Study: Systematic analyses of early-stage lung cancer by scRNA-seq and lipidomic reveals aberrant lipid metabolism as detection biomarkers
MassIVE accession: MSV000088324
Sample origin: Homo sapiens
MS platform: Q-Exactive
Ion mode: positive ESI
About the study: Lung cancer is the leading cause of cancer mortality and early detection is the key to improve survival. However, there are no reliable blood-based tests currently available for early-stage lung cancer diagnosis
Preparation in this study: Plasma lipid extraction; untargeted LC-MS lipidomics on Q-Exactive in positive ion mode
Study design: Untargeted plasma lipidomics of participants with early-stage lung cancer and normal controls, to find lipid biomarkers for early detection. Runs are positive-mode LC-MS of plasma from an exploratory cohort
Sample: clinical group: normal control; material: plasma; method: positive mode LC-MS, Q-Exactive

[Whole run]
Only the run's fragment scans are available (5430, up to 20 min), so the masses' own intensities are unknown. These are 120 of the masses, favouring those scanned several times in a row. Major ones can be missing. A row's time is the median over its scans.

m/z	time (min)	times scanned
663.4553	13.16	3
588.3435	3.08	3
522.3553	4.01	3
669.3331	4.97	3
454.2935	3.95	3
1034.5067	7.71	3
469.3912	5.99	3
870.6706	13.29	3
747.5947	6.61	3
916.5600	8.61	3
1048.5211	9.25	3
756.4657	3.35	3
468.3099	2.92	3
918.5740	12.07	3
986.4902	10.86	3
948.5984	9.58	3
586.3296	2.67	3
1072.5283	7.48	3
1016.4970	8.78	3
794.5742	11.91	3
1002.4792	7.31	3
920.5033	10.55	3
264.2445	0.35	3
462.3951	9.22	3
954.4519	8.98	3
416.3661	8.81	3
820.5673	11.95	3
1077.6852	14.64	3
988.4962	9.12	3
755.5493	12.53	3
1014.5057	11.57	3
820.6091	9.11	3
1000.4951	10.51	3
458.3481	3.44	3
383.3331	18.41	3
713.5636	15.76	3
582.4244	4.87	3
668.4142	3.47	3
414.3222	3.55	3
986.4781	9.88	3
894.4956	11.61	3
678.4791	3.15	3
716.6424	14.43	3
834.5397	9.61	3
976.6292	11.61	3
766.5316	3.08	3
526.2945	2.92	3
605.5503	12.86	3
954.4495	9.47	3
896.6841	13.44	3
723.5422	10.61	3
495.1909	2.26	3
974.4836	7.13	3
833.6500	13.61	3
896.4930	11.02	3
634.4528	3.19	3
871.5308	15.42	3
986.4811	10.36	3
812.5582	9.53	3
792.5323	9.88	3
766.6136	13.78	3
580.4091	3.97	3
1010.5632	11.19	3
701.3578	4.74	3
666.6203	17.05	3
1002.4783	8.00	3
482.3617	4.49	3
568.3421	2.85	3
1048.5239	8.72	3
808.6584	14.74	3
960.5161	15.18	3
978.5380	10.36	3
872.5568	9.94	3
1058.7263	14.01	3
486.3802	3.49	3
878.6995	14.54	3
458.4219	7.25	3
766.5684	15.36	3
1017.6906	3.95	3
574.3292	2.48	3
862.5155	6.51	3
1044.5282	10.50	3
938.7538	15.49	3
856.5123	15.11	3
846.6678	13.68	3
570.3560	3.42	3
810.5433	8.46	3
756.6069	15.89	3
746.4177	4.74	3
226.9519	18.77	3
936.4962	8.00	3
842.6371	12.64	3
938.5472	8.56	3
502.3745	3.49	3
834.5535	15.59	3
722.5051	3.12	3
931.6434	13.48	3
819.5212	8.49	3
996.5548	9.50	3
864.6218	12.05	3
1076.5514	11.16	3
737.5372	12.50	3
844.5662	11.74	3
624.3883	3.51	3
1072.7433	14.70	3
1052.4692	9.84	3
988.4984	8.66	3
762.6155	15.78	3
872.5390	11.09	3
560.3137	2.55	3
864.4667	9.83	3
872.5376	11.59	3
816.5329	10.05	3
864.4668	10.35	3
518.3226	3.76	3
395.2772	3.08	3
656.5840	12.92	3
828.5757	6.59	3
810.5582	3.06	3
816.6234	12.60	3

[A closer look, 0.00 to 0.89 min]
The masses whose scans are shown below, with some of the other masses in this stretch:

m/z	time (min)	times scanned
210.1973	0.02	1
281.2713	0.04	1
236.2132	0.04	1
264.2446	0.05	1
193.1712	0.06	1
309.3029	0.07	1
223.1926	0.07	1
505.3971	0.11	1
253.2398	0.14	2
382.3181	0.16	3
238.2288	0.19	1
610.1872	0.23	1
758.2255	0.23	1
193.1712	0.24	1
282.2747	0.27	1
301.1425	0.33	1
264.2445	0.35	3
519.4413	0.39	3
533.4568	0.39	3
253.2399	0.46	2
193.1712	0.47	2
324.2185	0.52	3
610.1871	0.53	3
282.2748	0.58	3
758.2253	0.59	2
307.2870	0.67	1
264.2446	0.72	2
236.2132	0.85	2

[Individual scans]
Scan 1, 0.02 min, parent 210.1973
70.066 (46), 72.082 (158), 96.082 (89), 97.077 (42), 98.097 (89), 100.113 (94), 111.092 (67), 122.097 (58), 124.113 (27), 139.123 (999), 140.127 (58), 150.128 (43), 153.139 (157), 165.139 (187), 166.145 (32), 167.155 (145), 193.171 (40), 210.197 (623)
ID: The ion is C12H24N3+. Estimated probability 0.98.
Peak assignments: 70.066 C4H8N+ | 72.082 C4H10N+ | 96.082 C6H10N+ | 97.077 C5H9N2+ | 98.097 C6H12N+ | 100.113 C6H14N+ | 111.092 C6H11N2+ (C6H13N lost) | 122.097 C8H12N+ (C4H12N2 lost) | 139.123 C8H15N2+ (C4H9N lost) | 150.128 C10H16N+ (C2H8N2 lost) | 153.139 C9H17N2+ (C3H7N lost) | 165.139 C10H17N2+ (C2H7N lost) | 167.155 C10H19N2+ (C2H5N lost) | 193.171 C12H21N2+ (NH3 lost) | 210.197 precursor

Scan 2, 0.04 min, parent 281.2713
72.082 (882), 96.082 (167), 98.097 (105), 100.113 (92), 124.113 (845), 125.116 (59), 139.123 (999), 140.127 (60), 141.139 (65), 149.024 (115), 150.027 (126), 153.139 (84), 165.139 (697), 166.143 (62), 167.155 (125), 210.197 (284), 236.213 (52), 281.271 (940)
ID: Fragments with one fitting formula: 141.139 C8H17N2+, 124.113 C8H14N+, 100.113 C6H14N+, 98.097 C6H12N+, 96.082 C6H10N+, 72.082 C4H10N+. Formula candidates: C16H33N4+ 0.18. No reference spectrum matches.

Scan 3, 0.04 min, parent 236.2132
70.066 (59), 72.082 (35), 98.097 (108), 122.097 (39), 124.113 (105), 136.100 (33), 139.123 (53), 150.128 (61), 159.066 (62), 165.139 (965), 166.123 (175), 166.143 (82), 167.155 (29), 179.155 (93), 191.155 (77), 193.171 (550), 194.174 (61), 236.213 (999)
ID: The ion is C14H26N3+. Estimated probability 0.90.
Peak assignments: 70.066 C4H8N+ | 98.097 C6H12N+ | 122.097 C8H12N+ | 124.113 C8H14N+ | 139.123 C8H15N2+ (C6H11N lost) | 150.128 C10H16N+ (C4H10N2 lost) | 165.139 C10H17N2+ (C4H9N lost) | 179.155 C11H19N2+ (C3H7N lost) | 191.155 C12H19N2+ (C2H7N lost) | 193.171 C12H21N2+ (C2H5N lost) | 236.213 precursor

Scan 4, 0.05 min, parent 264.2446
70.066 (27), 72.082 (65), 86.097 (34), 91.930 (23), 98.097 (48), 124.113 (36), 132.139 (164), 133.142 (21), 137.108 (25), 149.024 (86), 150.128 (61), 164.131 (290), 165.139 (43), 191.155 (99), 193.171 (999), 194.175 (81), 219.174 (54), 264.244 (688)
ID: Fragments with one fitting formula: 72.082 C4H10N+. Formula candidates: C16H30N3+ 0.19. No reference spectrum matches.

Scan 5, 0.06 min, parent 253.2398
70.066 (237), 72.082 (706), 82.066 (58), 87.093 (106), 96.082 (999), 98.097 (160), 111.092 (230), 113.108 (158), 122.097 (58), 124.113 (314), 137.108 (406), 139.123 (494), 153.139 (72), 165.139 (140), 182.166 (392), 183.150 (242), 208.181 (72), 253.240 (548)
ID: Tentative composition C14H29N4+. This ion alone may not settle the call. Estimated probability 0.59.
Peak assignments: 70.066 C4H8N+ | 72.082 C4H10N+ | 82.066 C5H8N+ | 87.093 C4H11N2+ | 96.082 C6H10N+ | 98.097 C6H12N+ | 111.092 C6H11N2+ | 113.108 C6H13N2+ | 122.097 C8H12N+ | 124.113 C8H14N+ | 137.108 C8H13N2+ | 139.123 C8H15N2+ | 153.139 C9H17N2+ | 165.139 C10H17N2+ (C4H12N2 lost) | 182.166 C10H20N3+ (C4H9N lost) | 208.181 C12H22N3+ (C2H7N lost) | 253.240 precursor

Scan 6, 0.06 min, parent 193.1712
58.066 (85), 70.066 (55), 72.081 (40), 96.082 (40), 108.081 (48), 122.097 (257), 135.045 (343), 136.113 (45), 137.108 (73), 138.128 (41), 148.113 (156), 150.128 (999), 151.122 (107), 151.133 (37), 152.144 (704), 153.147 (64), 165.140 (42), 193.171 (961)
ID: Tentative composition C12H21N2+. Estimated probability 0.69.
Peak assignments: 58.066 C3H8N+ | 70.066 C4H8N+ | 108.081 C7H10N+ (C5H11N lost) | 122.097 C8H12N+ (C4H9N lost) | 136.113 C9H14N+ (C3H7N lost) | 137.108 C8H13N2+ (C4H8 lost) | 138.128 C9H16N+ (C3H5N lost) | 148.113 C10H14N+ (C2H7N lost) | 150.128 C10H16N+ (C2H5N lost) | 152.144 C10H18N+ (C2H3N lost) | 165.140 C10H17N2+ (C2H4 lost) | 193.171 precursor

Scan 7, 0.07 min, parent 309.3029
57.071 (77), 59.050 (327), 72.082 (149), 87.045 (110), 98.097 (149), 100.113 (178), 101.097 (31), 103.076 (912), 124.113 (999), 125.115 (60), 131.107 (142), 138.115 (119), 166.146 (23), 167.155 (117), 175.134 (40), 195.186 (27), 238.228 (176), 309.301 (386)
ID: Fragments with one fitting formula: 124.113 C8H14N+, 100.113 C6H14N+, 98.097 C6H12N+, 87.045 C4H7O2+, 72.082 C4H10N+, 59.050 C3H7O+, 57.071 C4H9+. No formula scored well. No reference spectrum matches.

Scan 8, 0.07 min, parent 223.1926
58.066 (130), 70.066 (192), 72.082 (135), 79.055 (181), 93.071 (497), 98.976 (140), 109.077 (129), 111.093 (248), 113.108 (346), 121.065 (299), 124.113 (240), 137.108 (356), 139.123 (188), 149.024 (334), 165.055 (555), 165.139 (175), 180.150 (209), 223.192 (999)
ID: Fragments with one fitting formula: 124.113 C8H14N+, 113.108 C6H13N2+, 111.093 C6H11N2+, 109.077 C6H9N2+, 72.082 C4H10N+, 70.066 C4H8N+, 58.066 C3H8N+. No formula scored well. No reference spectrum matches.

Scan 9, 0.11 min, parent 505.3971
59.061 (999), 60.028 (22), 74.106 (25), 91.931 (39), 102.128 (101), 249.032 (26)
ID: Fragments with one fitting formula: 102.128 C6H16N+, 59.061 C2H7N2+. Formula candidates: C30H53N2O4+ 0.08. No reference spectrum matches.

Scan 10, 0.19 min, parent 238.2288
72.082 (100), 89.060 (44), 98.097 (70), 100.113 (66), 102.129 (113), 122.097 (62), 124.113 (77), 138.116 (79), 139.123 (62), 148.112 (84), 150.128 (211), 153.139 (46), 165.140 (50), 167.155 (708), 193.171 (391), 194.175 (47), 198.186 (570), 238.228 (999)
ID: Losses from the precursor: C2H7N to 193.171. Fragments with one fitting formula: 165.140 C10H17N2+, 124.113 C8H14N+, 122.097 C8H12N+, 102.129 C6H16N+, 100.113 C6H14N+, 98.097 C6H12N+, 72.082 C4H10N+. No formula scored well. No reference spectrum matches.

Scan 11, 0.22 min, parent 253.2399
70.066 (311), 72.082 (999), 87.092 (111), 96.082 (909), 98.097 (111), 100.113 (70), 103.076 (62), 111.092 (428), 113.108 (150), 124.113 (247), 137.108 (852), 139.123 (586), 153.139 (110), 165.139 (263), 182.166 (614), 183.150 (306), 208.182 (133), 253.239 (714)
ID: Tentative composition C14H29N4+. This ion alone may not settle the call. Estimated probability 0.78.
Peak assignments: 70.066 C4H8N+ | 72.082 C4H10N+ | 87.092 C4H11N2+ | 96.082 C6H10N+ | 98.097 C6H12N+ | 100.113 C6H14N+ | 111.092 C6H11N2+ | 113.108 C6H13N2+ | 124.113 C8H14N+ | 137.108 C8H13N2+ | 139.123 C8H15N2+ | 153.139 C9H17N2+ | 165.139 C10H17N2+ (C4H12N2 lost) | 182.166 C10H20N3+ (C4H9N lost) | 208.182 C12H22N3+ (C2H7N lost) | 253.239 precursor

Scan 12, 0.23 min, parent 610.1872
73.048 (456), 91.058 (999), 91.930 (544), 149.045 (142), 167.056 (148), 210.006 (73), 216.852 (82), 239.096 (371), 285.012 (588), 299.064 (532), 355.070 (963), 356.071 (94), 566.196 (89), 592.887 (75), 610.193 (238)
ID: Reads as siloxane background ion. Estimated probability 0.95.

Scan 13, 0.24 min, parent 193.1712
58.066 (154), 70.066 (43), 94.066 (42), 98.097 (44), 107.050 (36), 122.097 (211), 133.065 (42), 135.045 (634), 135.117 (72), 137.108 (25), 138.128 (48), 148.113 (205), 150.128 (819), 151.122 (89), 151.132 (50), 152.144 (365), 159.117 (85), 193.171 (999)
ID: Tentative composition C12H21N2+. Estimated probability 0.69.
Peak assignments: 58.066 C3H8N+ | 70.066 C4H8N+ | 94.066 C6H8N+ (C6H13N lost) | 98.097 C6H12N+ (C6H9N lost) | 122.097 C8H12N+ (C4H9N lost) | 135.117 C10H15+ (C2H6N2 lost) | 138.128 C9H16N+ (C3H5N lost) | 148.113 C10H14N+ (C2H7N lost) | 150.128 C10H16N+ (C2H5N lost) | 152.144 C10H18N+ (C2H3N lost) | 193.171 precursor

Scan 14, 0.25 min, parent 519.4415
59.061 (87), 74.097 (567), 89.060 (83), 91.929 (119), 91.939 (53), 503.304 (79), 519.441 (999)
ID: Tentative composition C31H60NaO4+. This ion alone may not settle the call.

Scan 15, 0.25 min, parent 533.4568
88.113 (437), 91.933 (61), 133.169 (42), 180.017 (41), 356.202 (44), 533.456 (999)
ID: The ion is C32H62NaO4+. This ion alone may not settle the call.

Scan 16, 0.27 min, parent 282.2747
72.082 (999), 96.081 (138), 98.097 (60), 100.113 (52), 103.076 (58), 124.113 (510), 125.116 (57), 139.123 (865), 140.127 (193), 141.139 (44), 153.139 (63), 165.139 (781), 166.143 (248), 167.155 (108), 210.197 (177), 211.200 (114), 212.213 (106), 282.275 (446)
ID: Fragments with one fitting formula: 72.082 C4H10N+. No formula scored well. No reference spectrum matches.

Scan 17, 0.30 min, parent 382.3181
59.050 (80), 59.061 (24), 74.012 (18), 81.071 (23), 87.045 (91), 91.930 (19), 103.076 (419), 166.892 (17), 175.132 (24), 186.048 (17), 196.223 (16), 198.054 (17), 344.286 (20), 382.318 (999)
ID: Fragments with one fitting formula: 87.045 C4H7O2+, 81.071 C6H9+, 59.061 C2H7N2+, 59.050 C3H7O+. Formula candidates: C20H40N5O2+ 0.31. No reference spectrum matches.

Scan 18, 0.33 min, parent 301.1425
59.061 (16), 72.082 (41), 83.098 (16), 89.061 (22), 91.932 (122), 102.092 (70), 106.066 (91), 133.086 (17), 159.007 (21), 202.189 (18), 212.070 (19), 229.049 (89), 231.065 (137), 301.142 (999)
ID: Fragments with one fitting formula: 106.066 C7H8N+, 89.061 C4H9O2+, 72.082 C4H10N+, 59.061 C2H7N2+. No formula scored well. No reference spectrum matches.

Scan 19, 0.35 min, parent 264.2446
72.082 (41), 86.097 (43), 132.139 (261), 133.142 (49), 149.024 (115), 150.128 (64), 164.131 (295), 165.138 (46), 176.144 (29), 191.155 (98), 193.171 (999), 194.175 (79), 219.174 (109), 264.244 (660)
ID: Formula candidates: C16H30N3+ 0.57. Top candidate: [M+H]+ of C16H29N3. Under C16H30N3+: assigned ions: 193.171 C12H21N2+, 191.155 C12H19N2+, 150.128 C10H16N+, 86.097 C5H12N+, 72.082 C4H10N+. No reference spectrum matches.

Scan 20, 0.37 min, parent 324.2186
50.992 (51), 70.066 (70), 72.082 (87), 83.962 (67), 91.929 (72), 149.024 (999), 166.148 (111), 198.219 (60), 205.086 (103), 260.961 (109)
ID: Ion C18H30NO4+, likely [M+NH4]+ of C18H26O4; structure open. Estimated probability 0.72. Likely class: Benzene and substituted derivatives. A better scan would help confirm this.
Peak assignments: 149.024 C8H5O3+
Structure candidates for C18H26O4 [M+NH4]+, most likely first: Dipentyl phthalate, CCCCCOC(=O)c1ccccc1C(=O)OCCCCC 7% | 1-O-hexyl 2-O-(2-methylpropyl) benzene-1,2-dicarboxylate, CCCCCCOC(=O)c1ccccc1C(=O)OCC(C)C 3% | 1-O-butyl 2-O-hexyl benzene-1,2-dicarboxylate, CCCCCCOC(=O)c1ccccc1C(=O)OCCCC 3% | not listed 87%

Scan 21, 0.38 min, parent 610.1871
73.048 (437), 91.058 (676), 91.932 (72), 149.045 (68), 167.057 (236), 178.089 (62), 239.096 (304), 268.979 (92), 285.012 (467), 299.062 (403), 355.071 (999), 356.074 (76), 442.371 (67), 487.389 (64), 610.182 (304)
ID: Reads as siloxane background ion. Estimated probability 0.95.

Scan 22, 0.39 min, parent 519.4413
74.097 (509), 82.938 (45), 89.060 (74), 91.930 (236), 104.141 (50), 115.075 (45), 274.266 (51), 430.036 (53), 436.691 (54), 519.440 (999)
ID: Tentative composition C31H60NaO4+. This ion alone may not settle the call.

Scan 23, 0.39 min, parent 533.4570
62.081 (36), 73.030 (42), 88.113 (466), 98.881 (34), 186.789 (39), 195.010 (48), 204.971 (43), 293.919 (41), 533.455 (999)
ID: The ion is C32H62NaO4+. This ion alone may not settle the call.

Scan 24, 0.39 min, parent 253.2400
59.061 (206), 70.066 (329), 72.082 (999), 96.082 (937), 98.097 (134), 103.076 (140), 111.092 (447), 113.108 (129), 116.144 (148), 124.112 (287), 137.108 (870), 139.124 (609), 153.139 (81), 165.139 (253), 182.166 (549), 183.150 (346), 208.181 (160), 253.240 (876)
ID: Tentative composition C14H29N4+. This ion alone may not settle the call. Estimated probability 0.63.
Peak assignments: 59.061 C2H7N2+ | 70.066 C4H8N+ | 72.082 C4H10N+ | 96.082 C6H10N+ | 98.097 C6H12N+ | 111.092 C6H11N2+ | 113.108 C6H13N2+ | 116.144 C7H18N+ | 124.112 C8H14N+ | 137.108 C8H13N2+ | 139.124 C8H15N2+ | 153.139 C9H17N2+ | 165.139 C10H17N2+ (C4H12N2 lost) | 182.166 C10H20N3+ (C4H9N lost) | 208.181 C12H22N3+ (C2H7N lost) | 253.240 precursor

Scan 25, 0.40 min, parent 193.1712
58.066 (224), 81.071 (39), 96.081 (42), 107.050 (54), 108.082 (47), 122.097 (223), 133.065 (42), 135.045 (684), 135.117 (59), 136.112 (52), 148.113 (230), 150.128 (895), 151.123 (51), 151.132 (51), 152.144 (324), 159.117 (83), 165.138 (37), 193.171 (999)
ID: Tentative composition C12H21N2+. Estimated probability 0.69.
Peak assignments: 58.066 C3H8N+ | 81.071 C6H9+ | 96.081 C6H10N+ (C6H11N lost) | 108.082 C7H10N+ (C5H11N lost) | 122.097 C8H12N+ (C4H9N lost) | 135.117 C10H15+ (C2H6N2 lost) | 136.112 C9H14N+ (C3H7N lost) | 148.113 C10H14N+ (C2H7N lost) | 150.128 C10H16N+ (C2H5N lost) | 152.144 C10H18N+ (C2H3N lost) | 193.171 precursor

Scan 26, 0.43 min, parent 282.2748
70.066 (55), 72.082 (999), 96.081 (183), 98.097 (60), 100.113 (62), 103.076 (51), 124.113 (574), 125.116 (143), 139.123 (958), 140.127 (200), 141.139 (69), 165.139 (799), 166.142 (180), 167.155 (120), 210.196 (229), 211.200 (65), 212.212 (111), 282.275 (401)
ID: Fragments with one fitting formula: 72.082 C4H10N+, 70.066 C4H8N+. No formula scored well. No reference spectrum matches.

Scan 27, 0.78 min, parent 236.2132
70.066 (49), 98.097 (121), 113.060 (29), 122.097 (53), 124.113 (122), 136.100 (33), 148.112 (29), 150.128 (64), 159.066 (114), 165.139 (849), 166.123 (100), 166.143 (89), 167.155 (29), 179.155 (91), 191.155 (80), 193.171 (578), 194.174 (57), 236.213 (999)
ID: The ion is C14H26N3+. Estimated probability 0.90.
Peak assignments: 70.066 C4H8N+ | 98.097 C6H12N+ | 122.097 C8H12N+ | 124.113 C8H14N+ | 150.128 C10H16N+ (C4H10N2 lost) | 165.139 C10H17N2+ (C4H9N lost) | 179.155 C11H19N2+ (C3H7N lost) | 191.155 C12H19N2+ (C2H7N lost) | 193.171 C12H21N2+ (C2H5N lost) | 236.213 precursor

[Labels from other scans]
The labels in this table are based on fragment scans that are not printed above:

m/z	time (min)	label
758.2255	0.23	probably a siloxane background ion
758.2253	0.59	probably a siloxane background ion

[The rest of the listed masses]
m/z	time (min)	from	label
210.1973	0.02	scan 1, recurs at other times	C12H24N3+ (perhaps background, or a peak's tail)
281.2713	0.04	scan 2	not assigned
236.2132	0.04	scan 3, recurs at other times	C14H26N3+ (perhaps background, or a peak's tail)
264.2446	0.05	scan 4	not assigned
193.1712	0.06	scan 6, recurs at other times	tentatively C12H21N2+ (perhaps background, or a peak's tail)
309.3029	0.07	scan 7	not assigned
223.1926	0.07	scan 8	not assigned
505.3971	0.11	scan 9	not assigned
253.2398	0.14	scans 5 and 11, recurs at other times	tentatively C14H29N4+ (perhaps background, or a peak's tail)
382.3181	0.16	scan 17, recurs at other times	not assigned (perhaps background, or a peak's tail)
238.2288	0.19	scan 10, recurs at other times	not assigned (perhaps background, or a peak's tail)
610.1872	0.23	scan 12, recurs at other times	probably a siloxane background ion (perhaps background, or a peak's tail)
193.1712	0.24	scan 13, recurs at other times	tentatively C12H21N2+ (perhaps background, or a peak's tail)
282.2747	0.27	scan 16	not assigned
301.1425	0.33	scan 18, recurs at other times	not assigned (perhaps background, or a peak's tail)
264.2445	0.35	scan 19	not assigned
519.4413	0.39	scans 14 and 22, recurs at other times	tentatively C31H60NaO4+ (perhaps background, or a peak's tail)
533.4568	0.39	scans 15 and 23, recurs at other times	probably C32H62NaO4+ (perhaps background, or a peak's tail)
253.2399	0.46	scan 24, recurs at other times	tentatively C14H29N4+ (perhaps background, or a peak's tail)
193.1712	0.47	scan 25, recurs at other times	tentatively C12H21N2+ (perhaps background, or a peak's tail)
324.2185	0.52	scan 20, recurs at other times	probably C18H26O4 [M+NH4]+ (perhaps background, or a peak's tail)
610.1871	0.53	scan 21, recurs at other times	probably a siloxane background ion (perhaps background, or a peak's tail)
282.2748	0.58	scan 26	not assigned
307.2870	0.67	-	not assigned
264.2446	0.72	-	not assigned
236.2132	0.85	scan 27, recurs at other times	C14H26N3+ (perhaps background, or a peak's tail)